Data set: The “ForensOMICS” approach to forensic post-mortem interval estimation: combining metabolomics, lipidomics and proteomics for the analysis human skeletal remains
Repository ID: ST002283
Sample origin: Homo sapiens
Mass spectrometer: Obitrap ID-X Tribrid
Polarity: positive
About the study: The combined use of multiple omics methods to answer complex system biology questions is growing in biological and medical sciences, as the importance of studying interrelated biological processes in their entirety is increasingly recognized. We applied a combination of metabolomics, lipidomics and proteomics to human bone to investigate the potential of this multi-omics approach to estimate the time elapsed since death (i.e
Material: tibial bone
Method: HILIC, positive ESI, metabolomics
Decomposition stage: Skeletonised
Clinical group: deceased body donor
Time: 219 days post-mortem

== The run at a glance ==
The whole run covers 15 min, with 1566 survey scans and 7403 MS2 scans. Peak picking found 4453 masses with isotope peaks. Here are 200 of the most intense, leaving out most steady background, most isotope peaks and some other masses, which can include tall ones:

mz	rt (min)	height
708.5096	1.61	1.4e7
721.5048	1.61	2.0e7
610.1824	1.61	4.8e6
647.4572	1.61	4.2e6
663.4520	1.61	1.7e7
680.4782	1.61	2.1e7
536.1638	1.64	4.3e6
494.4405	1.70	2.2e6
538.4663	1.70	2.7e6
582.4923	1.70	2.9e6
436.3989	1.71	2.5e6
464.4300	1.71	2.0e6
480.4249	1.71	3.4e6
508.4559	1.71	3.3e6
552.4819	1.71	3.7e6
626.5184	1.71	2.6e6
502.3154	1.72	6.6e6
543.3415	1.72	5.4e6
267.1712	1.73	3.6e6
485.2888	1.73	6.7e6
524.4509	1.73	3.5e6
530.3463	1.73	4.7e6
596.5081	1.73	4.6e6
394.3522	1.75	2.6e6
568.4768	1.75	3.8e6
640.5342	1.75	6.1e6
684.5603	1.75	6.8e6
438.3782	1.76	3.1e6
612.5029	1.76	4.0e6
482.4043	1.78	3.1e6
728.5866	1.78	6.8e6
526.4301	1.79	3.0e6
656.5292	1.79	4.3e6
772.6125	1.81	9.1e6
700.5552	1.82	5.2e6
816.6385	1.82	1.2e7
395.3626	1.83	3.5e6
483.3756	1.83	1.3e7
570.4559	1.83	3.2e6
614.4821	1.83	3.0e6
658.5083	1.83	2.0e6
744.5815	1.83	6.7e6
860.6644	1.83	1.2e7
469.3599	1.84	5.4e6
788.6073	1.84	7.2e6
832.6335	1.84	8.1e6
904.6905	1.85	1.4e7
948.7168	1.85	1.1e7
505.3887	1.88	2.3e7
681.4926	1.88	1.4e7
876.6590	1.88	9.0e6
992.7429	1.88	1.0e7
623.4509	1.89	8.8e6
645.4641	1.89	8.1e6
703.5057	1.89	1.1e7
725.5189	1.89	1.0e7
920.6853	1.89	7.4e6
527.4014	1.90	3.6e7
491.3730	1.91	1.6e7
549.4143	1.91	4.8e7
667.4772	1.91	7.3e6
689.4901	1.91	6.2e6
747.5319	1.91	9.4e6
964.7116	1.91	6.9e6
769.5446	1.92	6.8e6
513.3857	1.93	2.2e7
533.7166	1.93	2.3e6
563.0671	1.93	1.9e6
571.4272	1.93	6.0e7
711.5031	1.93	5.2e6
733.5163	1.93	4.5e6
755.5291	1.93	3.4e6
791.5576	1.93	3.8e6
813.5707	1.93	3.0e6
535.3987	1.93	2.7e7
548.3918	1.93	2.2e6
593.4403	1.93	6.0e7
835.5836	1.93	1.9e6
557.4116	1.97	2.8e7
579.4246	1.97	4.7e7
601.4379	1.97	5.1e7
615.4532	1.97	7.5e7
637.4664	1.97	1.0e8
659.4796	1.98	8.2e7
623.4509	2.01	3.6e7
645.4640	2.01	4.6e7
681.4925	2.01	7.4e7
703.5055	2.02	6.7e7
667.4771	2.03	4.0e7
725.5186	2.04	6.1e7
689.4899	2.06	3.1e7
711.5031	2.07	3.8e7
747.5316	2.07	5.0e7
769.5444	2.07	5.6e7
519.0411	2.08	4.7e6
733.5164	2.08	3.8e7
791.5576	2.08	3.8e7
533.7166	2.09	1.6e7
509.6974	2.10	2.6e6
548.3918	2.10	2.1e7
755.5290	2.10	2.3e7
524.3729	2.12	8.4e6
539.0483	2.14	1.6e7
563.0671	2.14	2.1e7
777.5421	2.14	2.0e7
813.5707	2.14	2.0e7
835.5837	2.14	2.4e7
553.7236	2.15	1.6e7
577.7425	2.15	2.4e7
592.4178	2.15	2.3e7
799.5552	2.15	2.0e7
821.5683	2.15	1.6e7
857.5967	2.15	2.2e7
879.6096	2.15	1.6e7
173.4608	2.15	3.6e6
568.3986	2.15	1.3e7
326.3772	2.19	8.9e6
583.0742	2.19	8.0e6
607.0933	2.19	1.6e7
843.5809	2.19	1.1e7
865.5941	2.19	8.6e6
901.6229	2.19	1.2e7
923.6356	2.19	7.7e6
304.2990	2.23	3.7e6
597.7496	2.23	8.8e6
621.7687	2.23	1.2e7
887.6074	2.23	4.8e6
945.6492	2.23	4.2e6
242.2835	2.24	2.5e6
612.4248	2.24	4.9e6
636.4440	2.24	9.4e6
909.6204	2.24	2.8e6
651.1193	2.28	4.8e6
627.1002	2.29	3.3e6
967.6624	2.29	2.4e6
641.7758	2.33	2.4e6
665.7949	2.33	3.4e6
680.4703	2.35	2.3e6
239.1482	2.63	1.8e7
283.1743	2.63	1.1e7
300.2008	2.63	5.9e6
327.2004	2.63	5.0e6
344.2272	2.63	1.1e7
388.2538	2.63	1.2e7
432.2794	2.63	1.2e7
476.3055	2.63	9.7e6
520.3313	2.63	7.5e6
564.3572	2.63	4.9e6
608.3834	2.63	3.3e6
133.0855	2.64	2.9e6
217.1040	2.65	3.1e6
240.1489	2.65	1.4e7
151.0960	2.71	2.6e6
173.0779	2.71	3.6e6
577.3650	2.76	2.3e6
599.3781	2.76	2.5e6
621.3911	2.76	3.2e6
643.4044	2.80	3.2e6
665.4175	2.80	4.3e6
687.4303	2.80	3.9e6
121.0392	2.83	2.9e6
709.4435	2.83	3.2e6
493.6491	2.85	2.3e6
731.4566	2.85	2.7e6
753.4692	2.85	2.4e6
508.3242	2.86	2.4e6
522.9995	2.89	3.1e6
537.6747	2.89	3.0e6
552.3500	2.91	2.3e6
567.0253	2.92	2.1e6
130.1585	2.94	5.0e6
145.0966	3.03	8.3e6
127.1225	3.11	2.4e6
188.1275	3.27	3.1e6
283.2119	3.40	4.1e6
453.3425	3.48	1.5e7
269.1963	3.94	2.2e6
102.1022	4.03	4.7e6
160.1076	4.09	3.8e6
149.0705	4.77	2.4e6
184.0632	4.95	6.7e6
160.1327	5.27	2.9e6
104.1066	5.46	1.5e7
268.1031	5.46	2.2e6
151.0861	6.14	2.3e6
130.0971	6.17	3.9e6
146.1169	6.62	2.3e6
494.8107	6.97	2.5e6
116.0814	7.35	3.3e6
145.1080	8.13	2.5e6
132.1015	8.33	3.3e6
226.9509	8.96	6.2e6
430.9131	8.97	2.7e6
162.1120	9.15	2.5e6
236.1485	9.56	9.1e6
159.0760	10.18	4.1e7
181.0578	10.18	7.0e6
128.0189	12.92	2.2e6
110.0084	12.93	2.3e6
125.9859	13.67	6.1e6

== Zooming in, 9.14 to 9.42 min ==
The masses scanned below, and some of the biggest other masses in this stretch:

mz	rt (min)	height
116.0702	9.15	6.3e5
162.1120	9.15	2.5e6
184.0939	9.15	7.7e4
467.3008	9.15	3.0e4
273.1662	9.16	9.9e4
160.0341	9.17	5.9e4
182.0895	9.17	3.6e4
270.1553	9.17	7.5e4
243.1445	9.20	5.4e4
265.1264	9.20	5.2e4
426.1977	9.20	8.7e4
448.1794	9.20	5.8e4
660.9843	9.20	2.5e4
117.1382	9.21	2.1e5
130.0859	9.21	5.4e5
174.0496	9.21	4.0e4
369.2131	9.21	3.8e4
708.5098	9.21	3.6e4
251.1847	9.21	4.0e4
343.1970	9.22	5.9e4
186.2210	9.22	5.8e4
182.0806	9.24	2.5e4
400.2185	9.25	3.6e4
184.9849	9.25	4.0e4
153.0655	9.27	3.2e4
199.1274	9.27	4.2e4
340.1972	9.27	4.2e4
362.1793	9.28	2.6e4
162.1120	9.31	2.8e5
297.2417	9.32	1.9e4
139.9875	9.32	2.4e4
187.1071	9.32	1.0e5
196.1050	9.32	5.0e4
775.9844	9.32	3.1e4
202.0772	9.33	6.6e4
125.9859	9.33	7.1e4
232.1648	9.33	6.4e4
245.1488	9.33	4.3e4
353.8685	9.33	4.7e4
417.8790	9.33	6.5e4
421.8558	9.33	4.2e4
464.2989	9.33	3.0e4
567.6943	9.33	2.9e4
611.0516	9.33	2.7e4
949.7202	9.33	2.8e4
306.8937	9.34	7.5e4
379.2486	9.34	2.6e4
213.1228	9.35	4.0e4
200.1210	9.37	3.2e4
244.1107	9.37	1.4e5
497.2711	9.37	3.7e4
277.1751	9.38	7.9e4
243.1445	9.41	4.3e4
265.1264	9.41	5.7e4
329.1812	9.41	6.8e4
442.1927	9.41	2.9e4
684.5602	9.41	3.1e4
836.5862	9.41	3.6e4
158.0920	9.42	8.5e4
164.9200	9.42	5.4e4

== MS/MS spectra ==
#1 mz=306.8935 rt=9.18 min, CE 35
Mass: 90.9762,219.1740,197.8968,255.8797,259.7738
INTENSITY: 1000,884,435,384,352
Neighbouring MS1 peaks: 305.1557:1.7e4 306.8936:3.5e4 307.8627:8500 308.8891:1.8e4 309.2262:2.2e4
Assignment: Likely inorganic or metal-containing ion.

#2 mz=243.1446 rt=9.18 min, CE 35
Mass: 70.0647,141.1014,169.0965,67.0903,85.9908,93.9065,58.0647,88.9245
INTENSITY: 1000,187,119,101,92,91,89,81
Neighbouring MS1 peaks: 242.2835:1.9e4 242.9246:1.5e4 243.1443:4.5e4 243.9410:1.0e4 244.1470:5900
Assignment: C10H19N4O3+; most likely C10H18N4O3 as [M+H]+. No structure assigned.
Ranked candidates for C10H18N4O3 [M+H]+: CC(NC(=O)C1CCCN1)C(=O)NCC(N)=O (in silico): 0.23; not listed: 0.77
Peak assignments: 58.0647 C3H8N+; 70.0647 C4H8N+; 141.1014 C7H13N2O+; 169.0965 C8H13N2O2+ (C2H6N2O lost)

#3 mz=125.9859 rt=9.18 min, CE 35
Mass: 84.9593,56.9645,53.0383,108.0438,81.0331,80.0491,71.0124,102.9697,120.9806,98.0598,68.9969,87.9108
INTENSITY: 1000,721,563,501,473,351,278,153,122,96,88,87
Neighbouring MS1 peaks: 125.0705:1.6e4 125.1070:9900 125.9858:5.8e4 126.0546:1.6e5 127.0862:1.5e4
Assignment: Not annotated. The spectrum may be mixed.

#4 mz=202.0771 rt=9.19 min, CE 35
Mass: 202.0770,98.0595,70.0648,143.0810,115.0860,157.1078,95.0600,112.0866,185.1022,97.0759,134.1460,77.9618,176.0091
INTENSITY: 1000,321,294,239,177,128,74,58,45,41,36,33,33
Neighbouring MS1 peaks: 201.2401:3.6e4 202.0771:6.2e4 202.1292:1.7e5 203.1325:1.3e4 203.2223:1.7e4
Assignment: Unassigned. The spectrum may be mixed.

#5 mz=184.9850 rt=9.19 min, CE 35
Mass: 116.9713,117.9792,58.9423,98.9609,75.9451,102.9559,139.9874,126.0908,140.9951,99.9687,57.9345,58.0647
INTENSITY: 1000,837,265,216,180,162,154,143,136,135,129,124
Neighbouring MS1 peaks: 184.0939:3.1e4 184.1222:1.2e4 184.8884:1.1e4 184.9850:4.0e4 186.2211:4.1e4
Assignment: Likely inorganic or metal-containing ion.

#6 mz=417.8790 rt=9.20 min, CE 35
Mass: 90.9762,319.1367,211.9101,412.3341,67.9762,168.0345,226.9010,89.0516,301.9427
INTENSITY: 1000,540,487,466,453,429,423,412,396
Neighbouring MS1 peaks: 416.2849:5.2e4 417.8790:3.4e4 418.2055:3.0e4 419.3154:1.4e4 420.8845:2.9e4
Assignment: Likely inorganic or metal-containing ion. A better scan would help confirm this.

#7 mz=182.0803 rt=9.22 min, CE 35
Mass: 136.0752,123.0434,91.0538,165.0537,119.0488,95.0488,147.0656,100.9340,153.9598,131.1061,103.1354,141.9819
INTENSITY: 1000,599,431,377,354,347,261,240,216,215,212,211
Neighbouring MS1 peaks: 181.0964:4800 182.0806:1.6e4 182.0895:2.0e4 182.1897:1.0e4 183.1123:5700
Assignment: Tentative: Tyrosine (C9H11NO3, [M+H]+), NC(Cc1ccc(O)cc1)C(=O)O, or a close isomer.
Peak assignments: 91.0538 C7H7+ (C2H5NO3 lost); 95.0488 C6H7O+ (C3H5NO2 lost); 119.0488 C8H7O+ (CH5NO2 lost); 123.0434 C7H7O2+ (C2H5NO lost); 136.0752 C8H10NO+ (CH2O2 lost); 165.0537 C9H9O3+ (NH3 lost)

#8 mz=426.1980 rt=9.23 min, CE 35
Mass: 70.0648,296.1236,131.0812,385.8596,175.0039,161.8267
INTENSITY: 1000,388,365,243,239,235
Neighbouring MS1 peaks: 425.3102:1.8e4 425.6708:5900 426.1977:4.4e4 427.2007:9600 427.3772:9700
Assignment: Not annotated.

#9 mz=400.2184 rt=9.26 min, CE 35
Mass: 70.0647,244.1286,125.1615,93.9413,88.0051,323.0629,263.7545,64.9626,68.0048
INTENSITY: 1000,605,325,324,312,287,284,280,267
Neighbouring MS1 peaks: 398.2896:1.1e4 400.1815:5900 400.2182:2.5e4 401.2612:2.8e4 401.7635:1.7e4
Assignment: C17H30N5O6+; most likely C17H29N5O6 as [M+H]+. No structure assigned. A better scan would help confirm this.
Ranked candidates for C17H29N5O6 [M+H]+: CC(NC(=O)C1CCCN1C(=O)CNC(=O)C(N)C(C)C)C(=O)NCC(=O)O (in silico): 0.18; not listed: 0.82
Peak assignments: 70.0647 C4H8N+; 244.1286 C10H18N3O4+

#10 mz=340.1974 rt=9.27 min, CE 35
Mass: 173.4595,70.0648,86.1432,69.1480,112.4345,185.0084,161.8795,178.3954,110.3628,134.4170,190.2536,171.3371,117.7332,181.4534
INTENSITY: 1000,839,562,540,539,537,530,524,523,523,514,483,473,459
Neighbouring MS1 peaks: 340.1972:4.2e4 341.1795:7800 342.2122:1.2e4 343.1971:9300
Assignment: Composition C15H26N5O4+; not identified further. A better scan would help confirm this. Much of the strong signal is not assigned to this ion.

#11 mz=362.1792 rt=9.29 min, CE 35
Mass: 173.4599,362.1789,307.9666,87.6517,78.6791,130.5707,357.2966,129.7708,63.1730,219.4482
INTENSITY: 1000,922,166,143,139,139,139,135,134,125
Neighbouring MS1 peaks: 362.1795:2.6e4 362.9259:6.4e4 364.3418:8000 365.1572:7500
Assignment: Best ion formula, uncertain: C15H25N5NaO4+. A better scan would help confirm this. Much of the strong signal is not assigned to this ion.

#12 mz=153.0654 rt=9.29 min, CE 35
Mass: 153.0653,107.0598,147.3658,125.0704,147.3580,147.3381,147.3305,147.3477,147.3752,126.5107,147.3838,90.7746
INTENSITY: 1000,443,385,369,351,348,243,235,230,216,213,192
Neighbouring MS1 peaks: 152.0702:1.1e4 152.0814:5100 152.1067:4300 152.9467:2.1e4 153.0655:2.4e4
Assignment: Composition C7H9N2O2+; not identified further. Another ion of the same compound would help confirm this. Much of the strong signal is not assigned to this ion. The spectrum may be mixed.

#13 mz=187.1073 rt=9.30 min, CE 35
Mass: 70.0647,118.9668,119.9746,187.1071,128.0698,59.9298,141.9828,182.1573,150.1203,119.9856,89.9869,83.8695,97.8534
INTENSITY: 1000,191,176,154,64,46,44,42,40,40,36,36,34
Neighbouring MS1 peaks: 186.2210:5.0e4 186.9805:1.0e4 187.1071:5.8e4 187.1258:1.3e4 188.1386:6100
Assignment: C8H15N2O3+; most likely C8H14N2O3 as [M+H]+. No structure assigned. A better scan would help confirm this.
Ranked candidates for C8H14N2O3 [M+H]+: Alanyl-proline, CC(N)C(=O)N1CCCC1C(=O)O: 0.20; H-pro-ala-oh, CC(NC(=O)C1CCCN1)C(=O)O: 0.06; not listed: 0.74
Peak assignments: 70.0647 C4H8N+; 128.0698 C6H10NO2+ (C2H5NO lost); 187.1071 C8H15N2O3+ precursor

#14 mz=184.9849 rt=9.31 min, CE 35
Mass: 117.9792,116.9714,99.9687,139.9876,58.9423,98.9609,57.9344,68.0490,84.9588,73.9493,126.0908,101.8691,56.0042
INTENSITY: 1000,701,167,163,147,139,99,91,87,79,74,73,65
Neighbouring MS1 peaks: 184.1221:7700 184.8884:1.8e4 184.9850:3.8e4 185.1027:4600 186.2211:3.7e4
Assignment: Likely inorganic or metal-containing ion.

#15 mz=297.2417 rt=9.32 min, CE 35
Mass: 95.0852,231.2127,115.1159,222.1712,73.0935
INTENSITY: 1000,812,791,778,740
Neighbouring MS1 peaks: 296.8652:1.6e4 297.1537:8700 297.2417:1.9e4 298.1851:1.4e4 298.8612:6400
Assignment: Composition C18H33O3+; not identified further. Much of the strong signal is not assigned to this ion. The spectrum may be mixed.

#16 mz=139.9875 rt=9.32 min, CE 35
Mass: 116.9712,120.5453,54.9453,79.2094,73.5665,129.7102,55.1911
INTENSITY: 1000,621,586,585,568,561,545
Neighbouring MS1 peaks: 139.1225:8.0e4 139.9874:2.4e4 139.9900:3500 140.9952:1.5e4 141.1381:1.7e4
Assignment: Likely inorganic or metal-containing ion. A better scan would help confirm this. The spectrum may be mixed.

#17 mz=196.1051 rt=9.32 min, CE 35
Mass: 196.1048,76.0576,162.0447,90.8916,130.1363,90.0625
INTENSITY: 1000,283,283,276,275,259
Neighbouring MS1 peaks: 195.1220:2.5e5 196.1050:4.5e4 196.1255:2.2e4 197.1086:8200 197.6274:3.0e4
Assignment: Composition C7H15N3NaO2+; not identified further. Another ion of the same compound would help confirm this. Much of the strong signal is not assigned to this ion.

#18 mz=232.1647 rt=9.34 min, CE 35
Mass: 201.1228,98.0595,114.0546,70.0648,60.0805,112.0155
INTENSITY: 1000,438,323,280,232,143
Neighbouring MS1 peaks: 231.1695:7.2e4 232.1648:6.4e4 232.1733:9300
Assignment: Best ion formula, uncertain: C10H22N3O3+.
Peak assignments: 60.0805 C3H10N+; 70.0648 C4H8N+; 98.0595 C5H8NO+; 112.0155 C5H4O3+•; 114.0546 C5H8NO2+; 201.1228 C9H17N2O3+ (CH5N lost)

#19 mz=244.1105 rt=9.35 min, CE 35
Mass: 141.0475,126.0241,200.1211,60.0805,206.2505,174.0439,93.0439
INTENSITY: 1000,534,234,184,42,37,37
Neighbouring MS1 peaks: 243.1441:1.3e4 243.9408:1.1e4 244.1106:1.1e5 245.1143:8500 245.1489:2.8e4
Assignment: Likely S-methyl-ergothioneine, CSc1ncc(CC(C(=O)[O-])[N+](C)(C)C)[nH]1 (C10H17N3O2S, [M+H]+).
Ranked candidates for C10H17N3O2S [M+H]+: S-methyl-ergothioneine, CSc1ncc(CC(C(=O)[O-])[N+](C)(C)C)[nH]1: 0.81; not listed: 0.19
Peak assignments: 60.0805 C3H10N+ protonated trimethylamine; 126.0241 C5H6N2S+•; 141.0475 C6H9N2S+; 200.1211 C9H18N3S+ (CO2 lost)

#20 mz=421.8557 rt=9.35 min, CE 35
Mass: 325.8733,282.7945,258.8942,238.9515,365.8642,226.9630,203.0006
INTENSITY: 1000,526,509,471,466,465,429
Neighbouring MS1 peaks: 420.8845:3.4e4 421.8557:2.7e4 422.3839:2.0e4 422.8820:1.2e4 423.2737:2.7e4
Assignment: Likely inorganic or metal-containing ion.

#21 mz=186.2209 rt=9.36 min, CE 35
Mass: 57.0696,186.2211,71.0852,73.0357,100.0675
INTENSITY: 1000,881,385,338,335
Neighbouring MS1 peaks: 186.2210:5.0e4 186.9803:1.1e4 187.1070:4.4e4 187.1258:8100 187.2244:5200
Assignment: Composition C12H28N+; not identified further. Class: Organonitrogen compounds.
Peak assignments: 57.0696 C4H9+; 71.0852 C5H11+; 186.2211 C12H28N+ precursor

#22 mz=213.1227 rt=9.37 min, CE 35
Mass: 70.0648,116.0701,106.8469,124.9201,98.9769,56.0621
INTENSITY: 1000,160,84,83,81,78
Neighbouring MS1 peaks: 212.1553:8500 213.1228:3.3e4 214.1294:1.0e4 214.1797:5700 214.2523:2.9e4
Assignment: C10H17N2O3+; most likely C10H16N2O3 as [M+H]+. No structure assigned. Class: Carboxylic acids and derivatives.
Ranked candidates for C10H16N2O3 [M+H]+: Pro-Pro, O=C(O)C1CCCN1C(=O)C1CCCN1: 0.11; not listed: 0.89
Peak assignments: 70.0648 C4H8N+; 116.0701 C5H10NO2+ (C5H7NO lost)

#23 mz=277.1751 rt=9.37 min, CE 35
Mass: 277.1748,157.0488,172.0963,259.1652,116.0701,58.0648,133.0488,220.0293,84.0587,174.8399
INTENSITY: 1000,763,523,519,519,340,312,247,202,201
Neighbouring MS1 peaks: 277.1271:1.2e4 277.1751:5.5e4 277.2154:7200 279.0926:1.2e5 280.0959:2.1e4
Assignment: Best ion formula, uncertain: C12H25N2O5+. Another ion of the same compound would help confirm this.

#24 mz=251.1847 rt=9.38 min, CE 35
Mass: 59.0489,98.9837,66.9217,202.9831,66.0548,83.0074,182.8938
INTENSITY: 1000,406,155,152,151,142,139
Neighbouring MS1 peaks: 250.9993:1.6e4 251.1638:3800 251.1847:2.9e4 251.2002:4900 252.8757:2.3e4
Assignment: Best ion formula, uncertain: C12H27O5+. A better scan would help confirm this. Much of the strong signal is not assigned to this ion.

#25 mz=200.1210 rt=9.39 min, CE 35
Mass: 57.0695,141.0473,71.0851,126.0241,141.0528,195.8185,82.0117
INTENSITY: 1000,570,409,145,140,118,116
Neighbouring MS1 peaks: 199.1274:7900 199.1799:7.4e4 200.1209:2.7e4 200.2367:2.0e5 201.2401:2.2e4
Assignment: Appears at about the same time as scan 19, whose fragments include this mass, so it may be a piece broken off in the ion source. Going by this scan only: Best ion formula, uncertain: C9H18N3S+. The spectrum may be mixed.
Ranked candidates for C9H17N3S [M+H]+: 5-heptylsulfanyl-1H-1,2,4-triazole, CCCCCCCSc1ncn[nH]1: 0.46; not listed: 0.54
Peak assignments: 57.0695 C4H9+; 71.0851 C5H11+; 126.0241 C5H6N2S+•; 141.0473 C6H9N2S+ (C3H9N lost)

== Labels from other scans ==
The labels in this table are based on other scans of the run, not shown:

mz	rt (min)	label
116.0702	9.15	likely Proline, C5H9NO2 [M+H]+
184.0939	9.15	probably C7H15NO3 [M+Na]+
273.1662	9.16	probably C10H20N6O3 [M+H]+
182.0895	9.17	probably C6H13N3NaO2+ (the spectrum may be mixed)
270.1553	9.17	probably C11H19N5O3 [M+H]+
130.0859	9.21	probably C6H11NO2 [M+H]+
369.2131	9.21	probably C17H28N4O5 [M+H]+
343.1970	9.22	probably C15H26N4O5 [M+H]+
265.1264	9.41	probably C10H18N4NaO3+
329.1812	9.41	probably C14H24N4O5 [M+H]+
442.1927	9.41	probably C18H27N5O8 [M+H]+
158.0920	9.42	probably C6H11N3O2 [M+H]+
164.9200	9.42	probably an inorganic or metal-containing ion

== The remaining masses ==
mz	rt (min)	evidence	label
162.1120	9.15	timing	probably [M+H]+ of the molecule that gives 184.0939 (C7H15NO3)
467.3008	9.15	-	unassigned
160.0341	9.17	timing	probably [M+2Na-H]+ of the molecule that gives 116.0702 (likely Proline)
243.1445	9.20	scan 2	probably C10H18N4O3 [M+H]+
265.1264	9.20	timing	probably [M+Na]+ of the molecule that gives 243.1445 (C10H18N4O3)
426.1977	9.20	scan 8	unassigned
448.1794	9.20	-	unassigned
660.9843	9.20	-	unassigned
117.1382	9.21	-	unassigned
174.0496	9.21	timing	probably [M+2Na-H]+ of the molecule that gives 130.0859 (C6H11NO2)
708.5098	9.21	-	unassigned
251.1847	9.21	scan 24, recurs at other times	tentatively C12H27O5+ (the spectrum may be mixed) (perhaps background, or a peak's tail)
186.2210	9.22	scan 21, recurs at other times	C12H28N+ (perhaps background, or a peak's tail)
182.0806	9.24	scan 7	tentatively Tyrosine or an isomer, C9H11NO3 [M+H]+
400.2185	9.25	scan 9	probably C17H29N5O6 [M+H]+
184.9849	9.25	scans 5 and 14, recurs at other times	probably an inorganic or metal-containing ion (perhaps background, or a peak's tail)
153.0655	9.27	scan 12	probably C7H9N2O2+ (the spectrum may be mixed)
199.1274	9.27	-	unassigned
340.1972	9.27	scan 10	probably C15H26N5O4+ (the spectrum may be mixed)
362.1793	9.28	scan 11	tentatively C15H25N5NaO4+ (the spectrum may be mixed)
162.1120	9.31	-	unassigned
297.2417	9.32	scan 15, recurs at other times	probably C18H33O3+ (the spectrum may be mixed) (perhaps background, or a peak's tail)
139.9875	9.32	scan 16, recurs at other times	probably an inorganic or metal-containing ion (perhaps background, or a peak's tail)
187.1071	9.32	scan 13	probably C8H14N2O3 [M+H]+
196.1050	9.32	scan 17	probably C7H15N3NaO2+ (the spectrum may be mixed)
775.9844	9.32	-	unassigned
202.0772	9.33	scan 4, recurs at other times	unassigned (perhaps background, or a peak's tail)
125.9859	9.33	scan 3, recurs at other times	unassigned (perhaps background, or a peak's tail)
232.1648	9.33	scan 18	tentatively C10H22N3O3+
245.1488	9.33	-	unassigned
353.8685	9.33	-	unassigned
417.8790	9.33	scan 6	probably an inorganic or metal-containing ion
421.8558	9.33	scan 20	probably an inorganic or metal-containing ion
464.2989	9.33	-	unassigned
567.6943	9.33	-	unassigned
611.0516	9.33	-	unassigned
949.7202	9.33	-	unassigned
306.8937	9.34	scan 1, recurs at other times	probably an inorganic or metal-containing ion (perhaps background, or a peak's tail)
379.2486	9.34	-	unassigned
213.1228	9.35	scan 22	probably C10H16N2O3 [M+H]+
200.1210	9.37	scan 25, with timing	C9H18N3S+, probably an in-source fragment of the molecule that gives 244.1107 (likely S-methyl-ergothioneine)
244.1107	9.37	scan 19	likely S-methyl-ergothioneine, C10H17N3O2S [M+H]+
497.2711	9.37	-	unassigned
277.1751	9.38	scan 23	tentatively C12H25N2O5+
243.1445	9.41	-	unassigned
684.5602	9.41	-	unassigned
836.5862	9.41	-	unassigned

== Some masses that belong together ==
- At 9.15 min, 2 masses probably come from one molecule, likely Proline (C5H9NO2): 116.0702 [M+H]+ and 160.0341 [M+2Na-H]+.
- At 9.15 min, 2 masses probably come from one molecule, C7H15NO3: 184.0939 [M+Na]+ and 162.1120 [M+H]+.
- At 9.20 min, 2 masses probably come from one molecule, C10H18N4O3: 243.1445 [M+H]+ and 265.1264 [M+Na]+.
- At 9.21 min, 2 masses probably come from one molecule, C6H11NO2: 130.0859 [M+H]+ and 174.0496 [M+2Na-H]+.
- At 9.37 min, 2 masses probably come from one molecule, likely S-methyl-ergothioneine (C10H17N3O2S): 244.1107 [M+H]+ and 200.1210 fragment.